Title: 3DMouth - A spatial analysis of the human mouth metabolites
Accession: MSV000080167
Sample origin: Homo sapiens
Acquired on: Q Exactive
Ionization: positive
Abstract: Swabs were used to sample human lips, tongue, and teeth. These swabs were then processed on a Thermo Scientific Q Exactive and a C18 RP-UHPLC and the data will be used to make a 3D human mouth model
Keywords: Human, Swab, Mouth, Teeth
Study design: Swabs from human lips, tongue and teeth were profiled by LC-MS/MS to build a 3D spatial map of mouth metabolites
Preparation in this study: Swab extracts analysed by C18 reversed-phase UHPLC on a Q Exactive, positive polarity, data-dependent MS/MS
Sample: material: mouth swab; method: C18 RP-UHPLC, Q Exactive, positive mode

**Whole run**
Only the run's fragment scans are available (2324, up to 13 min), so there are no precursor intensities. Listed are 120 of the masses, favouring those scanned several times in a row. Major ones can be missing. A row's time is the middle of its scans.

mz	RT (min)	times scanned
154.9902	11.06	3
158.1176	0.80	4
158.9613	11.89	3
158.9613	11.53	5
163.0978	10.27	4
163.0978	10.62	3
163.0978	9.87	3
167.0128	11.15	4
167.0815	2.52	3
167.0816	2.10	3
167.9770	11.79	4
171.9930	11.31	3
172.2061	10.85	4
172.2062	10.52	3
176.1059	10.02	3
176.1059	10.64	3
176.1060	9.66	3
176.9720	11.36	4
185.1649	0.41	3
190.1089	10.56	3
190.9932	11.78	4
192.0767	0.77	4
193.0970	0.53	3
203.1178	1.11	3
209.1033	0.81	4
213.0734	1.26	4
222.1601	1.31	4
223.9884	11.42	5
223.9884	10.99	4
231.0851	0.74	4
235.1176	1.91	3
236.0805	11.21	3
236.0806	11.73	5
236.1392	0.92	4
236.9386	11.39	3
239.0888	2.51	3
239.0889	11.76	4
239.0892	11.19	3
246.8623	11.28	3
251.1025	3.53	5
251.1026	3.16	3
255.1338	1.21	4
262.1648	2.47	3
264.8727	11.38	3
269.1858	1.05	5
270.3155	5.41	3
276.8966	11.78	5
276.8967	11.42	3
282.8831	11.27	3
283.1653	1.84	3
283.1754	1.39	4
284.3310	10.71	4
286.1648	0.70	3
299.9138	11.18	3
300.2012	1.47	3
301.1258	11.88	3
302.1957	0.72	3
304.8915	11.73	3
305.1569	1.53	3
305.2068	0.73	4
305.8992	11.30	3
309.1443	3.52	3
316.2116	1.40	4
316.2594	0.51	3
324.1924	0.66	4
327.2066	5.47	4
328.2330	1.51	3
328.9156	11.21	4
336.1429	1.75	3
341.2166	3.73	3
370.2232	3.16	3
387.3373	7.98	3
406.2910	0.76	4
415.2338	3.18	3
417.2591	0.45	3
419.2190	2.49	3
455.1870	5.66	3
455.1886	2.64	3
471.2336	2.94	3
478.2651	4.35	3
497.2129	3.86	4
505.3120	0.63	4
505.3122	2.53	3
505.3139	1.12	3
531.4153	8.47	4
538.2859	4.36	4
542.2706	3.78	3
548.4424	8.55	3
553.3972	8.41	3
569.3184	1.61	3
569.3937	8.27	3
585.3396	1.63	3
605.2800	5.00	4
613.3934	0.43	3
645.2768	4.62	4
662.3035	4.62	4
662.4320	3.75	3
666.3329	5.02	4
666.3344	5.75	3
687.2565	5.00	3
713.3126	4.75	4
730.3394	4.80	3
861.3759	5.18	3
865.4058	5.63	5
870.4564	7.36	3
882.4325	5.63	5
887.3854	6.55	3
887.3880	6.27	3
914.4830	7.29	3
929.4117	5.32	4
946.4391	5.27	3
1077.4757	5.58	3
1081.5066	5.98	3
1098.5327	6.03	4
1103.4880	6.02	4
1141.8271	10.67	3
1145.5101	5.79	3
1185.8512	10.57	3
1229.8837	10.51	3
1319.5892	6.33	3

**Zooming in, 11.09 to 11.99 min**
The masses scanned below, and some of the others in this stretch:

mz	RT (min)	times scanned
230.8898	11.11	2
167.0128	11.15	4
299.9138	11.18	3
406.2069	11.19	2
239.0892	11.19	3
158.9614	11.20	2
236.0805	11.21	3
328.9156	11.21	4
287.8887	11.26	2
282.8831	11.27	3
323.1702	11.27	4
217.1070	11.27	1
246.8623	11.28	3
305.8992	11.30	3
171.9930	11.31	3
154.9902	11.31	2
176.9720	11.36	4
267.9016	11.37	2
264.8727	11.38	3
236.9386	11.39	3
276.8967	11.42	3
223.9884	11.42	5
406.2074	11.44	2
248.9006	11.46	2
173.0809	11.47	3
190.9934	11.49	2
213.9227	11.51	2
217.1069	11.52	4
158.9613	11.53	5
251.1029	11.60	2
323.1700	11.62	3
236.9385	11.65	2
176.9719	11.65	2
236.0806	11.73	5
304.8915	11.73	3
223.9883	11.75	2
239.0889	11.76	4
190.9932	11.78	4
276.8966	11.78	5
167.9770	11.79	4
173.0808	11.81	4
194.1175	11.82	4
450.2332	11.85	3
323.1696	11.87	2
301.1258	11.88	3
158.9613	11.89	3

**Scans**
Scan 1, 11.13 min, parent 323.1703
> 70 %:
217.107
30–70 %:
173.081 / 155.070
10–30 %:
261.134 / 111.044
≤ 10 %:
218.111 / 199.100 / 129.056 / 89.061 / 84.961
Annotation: Composition C14H27O8+; not identified further. Class: Fatty Acyls.
Peak assignments:
- 261.134 C12H21O6+ loss of C2H6O2
- 217.107 C10H17O5+
- 129.056 C6H9O3+
- 111.044 C6H7O2+
- 89.061 C4H9O2+

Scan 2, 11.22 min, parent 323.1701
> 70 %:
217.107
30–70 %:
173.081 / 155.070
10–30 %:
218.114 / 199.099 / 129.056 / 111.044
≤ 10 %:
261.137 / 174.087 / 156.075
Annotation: Composition C14H27O8+; not identified further. Class: Fatty Acyls.
Peak assignments:
- 261.137 C12H21O6+ loss of C2H6O2
- 217.107 C10H17O5+
- 129.056 C6H9O3+
- 111.044 C6H7O2+

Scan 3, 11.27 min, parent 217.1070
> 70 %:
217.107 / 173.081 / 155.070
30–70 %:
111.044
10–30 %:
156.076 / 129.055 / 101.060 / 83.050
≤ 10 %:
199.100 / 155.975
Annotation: Composition C10H17O5+; not identified further.
Peak assignments:
- 217.107 C10H17O5+ precursor
- 129.055 C6H9O3+ loss of C4H8O2
- 111.044 C6H7O2+
- 101.060 C5H9O2+
- 83.050 C5H7O+

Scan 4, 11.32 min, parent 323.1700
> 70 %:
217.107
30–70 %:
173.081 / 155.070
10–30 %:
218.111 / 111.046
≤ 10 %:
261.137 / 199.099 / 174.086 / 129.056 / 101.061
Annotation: Composition C14H27O8+; not identified further. Class: Fatty Acyls.
Peak assignments:
- 261.137 C12H21O6+ loss of C2H6O2
- 217.107 C10H17O5+
- 129.056 C6H9O3+
- 111.046 C6H7O2+

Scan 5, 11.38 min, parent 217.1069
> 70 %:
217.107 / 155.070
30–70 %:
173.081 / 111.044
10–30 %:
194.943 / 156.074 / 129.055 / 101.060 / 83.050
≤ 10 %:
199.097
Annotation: Composition C10H17O5+; not identified further.
Peak assignments:
- 217.107 C10H17O5+ precursor
- 199.097 C10H15O4+ loss of H2O
- 129.055 C6H9O3+ loss of C4H8O2
- 111.044 C6H7O2+
- 101.060 C5H9O2+
- 83.050 C5H7O+

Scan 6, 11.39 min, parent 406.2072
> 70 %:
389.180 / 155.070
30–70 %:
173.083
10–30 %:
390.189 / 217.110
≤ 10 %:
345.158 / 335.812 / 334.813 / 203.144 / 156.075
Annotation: Composition C18H32NO9+; not identified further. Class: Carboxylic acids and derivatives.
Peak assignments:
- 389.180 C18H29O9+ loss of NH3
- 345.158 C16H25O8+ loss of C2H7NO
- 203.144 C14H19O+

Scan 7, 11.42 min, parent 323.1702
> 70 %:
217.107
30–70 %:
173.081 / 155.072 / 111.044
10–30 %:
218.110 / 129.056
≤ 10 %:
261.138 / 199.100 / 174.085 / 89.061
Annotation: Composition C14H27O8+; not identified further. Class: Fatty Acyls.
Peak assignments:
- 217.107 C10H17O5+
- 129.056 C6H9O3+
- 111.044 C6H7O2+

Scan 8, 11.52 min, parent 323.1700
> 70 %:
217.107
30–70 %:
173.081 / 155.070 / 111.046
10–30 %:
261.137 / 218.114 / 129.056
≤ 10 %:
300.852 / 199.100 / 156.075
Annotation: Composition C14H27O8+; not identified further. Class: Fatty Acyls.
Peak assignments:
- 261.137 C12H21O6+ loss of C2H6O2
- 217.107 C10H17O5+
- 129.056 C6H9O3+
- 111.046 C6H7O2+

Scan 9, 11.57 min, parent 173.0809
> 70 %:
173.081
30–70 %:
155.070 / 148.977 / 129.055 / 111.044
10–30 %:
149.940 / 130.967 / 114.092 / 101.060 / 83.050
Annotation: Composition C8H13O4+; not identified further. Possibly formed in the source.
Peak assignments:
- 129.055 C6H9O3+ loss of C2H4O
- 111.044 C6H7O2+ loss of C2H6O2
- 101.060 C5H9O2+ loss of C3H4O2
- 83.050 C5H7O+ loss of C3H6O3

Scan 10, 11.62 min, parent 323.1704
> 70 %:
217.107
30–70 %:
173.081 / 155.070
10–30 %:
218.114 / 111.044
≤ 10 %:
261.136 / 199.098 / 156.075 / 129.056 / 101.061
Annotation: Composition C14H27O8+; not identified further. Class: Fatty Acyls.
Peak assignments:
- 261.136 C12H21O6+ loss of C2H6O2
- 217.107 C10H17O5+
- 129.056 C6H9O3+
- 111.044 C6H7O2+
- 101.061 C5H9O2+

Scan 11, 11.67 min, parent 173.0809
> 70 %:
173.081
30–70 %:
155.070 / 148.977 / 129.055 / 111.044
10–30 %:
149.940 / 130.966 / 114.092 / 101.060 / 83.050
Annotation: Composition C8H13O4+; not identified further. Possibly formed in the source.
Peak assignments:
- 129.055 C6H9O3+ loss of C2H4O
- 111.044 C6H7O2+ loss of C2H6O2
- 101.060 C5H9O2+ loss of C3H4O2
- 83.050 C5H7O+ loss of C3H6O3

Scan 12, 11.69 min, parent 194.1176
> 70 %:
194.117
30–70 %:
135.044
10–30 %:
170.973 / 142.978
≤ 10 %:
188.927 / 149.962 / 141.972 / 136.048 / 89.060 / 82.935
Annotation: Composition C11H16NO2+; not identified further.
Peak assignments:
- 194.117 C11H16NO2+ precursor
- 135.044 C8H7O2+ loss of C3H9N

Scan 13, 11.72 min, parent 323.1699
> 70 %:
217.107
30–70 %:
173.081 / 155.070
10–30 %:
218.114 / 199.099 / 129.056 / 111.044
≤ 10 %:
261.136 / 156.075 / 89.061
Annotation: Composition C14H27O8+; not identified further. Class: Fatty Acyls.
Peak assignments:
- 261.136 C12H21O6+ loss of C2H6O2
- 217.107 C10H17O5+
- 129.056 C6H9O3+
- 111.044 C6H7O2+
- 89.061 C4H9O2+

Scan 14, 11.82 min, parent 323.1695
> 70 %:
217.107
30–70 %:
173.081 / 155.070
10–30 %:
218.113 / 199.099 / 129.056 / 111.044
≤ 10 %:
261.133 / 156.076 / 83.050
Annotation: Composition C14H27O8+; not identified further. Class: Fatty Acyls.
Peak assignments:
- 261.133 C12H21O6+ loss of C2H6O2
- 217.107 C10H17O5+
- 129.056 C6H9O3+
- 111.044 C6H7O2+
- 83.050 C5H7O+

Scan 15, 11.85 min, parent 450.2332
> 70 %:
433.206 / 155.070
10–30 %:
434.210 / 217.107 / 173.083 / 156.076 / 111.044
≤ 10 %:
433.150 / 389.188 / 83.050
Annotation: Composition C20H36NO10+; not identified further. Class: Carboxylic acids and derivatives.
Peak assignments:
- 433.206 C20H33O10+ loss of NH3
- 217.107 C10H17O5+
- 111.044 C6H7O2+
- 83.050 C5H7O+

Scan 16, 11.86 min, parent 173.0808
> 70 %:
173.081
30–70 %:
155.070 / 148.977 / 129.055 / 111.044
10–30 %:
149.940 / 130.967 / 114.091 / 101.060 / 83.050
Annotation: Composition C8H13O4+; not identified further. Possibly formed in the source.
Peak assignments:
- 129.055 C6H9O3+ loss of C2H4O
- 111.044 C6H7O2+ loss of C2H6O2
- 101.060 C5H9O2+ loss of C3H4O2
- 83.050 C5H7O+ loss of C3H6O3

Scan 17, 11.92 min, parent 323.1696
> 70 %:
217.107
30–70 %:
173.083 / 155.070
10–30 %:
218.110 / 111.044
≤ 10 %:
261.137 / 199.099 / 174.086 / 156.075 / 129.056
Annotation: Composition C14H27O8+; not identified further. Class: Fatty Acyls.
Peak assignments:
- 217.107 C10H17O5+
- 129.056 C6H9O3+
- 111.044 C6H7O2+

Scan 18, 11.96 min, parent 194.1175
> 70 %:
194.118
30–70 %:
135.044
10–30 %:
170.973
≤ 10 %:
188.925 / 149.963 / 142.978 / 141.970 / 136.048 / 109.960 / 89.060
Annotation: Composition C11H16NO2+; not identified further.
Peak assignments:
- 194.118 C11H16NO2+ precursor
- 135.044 C8H7O2+ loss of C3H9N

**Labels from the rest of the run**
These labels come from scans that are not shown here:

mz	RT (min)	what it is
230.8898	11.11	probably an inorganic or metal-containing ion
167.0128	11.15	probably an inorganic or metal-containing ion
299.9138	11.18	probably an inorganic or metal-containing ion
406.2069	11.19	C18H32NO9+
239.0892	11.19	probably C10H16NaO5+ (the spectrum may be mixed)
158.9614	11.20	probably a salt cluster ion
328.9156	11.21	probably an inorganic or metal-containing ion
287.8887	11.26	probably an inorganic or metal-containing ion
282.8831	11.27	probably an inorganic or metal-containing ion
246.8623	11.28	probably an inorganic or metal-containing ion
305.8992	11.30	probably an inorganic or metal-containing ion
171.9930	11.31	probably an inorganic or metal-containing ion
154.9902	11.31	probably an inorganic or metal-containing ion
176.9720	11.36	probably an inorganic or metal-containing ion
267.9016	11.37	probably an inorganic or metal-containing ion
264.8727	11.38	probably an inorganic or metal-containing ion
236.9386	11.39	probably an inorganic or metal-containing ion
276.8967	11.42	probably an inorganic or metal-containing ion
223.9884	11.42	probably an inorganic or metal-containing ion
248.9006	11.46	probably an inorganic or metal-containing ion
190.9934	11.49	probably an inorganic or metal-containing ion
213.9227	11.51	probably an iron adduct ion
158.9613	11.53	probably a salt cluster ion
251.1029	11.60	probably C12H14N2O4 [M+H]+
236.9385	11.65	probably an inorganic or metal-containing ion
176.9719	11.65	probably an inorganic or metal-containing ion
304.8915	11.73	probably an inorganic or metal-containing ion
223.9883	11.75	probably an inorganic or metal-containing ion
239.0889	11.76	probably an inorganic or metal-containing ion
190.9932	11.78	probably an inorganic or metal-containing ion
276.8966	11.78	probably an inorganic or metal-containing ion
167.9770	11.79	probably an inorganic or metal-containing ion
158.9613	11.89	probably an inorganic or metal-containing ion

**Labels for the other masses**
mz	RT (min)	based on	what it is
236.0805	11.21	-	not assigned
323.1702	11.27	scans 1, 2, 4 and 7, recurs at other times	C14H27O8+ (perhaps background, or a peak's tail)
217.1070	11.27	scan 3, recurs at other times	C10H17O5+ (perhaps background, or a peak's tail)
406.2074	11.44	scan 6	C18H32NO9+
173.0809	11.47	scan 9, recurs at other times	C8H13O4+ (perhaps background, or a peak's tail)
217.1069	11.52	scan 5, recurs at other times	C10H17O5+ (perhaps background, or a peak's tail)
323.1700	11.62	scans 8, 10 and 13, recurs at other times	C14H27O8+ (perhaps background, or a peak's tail)
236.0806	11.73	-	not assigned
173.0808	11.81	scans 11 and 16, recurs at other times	C8H13O4+ (perhaps background, or a peak's tail)
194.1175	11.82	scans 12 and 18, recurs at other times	C11H16NO2+ (perhaps background, or a peak's tail)
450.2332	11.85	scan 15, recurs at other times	C20H36NO10+ (perhaps background, or a peak's tail)
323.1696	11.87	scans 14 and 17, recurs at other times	C14H27O8+ (perhaps background, or a peak's tail)
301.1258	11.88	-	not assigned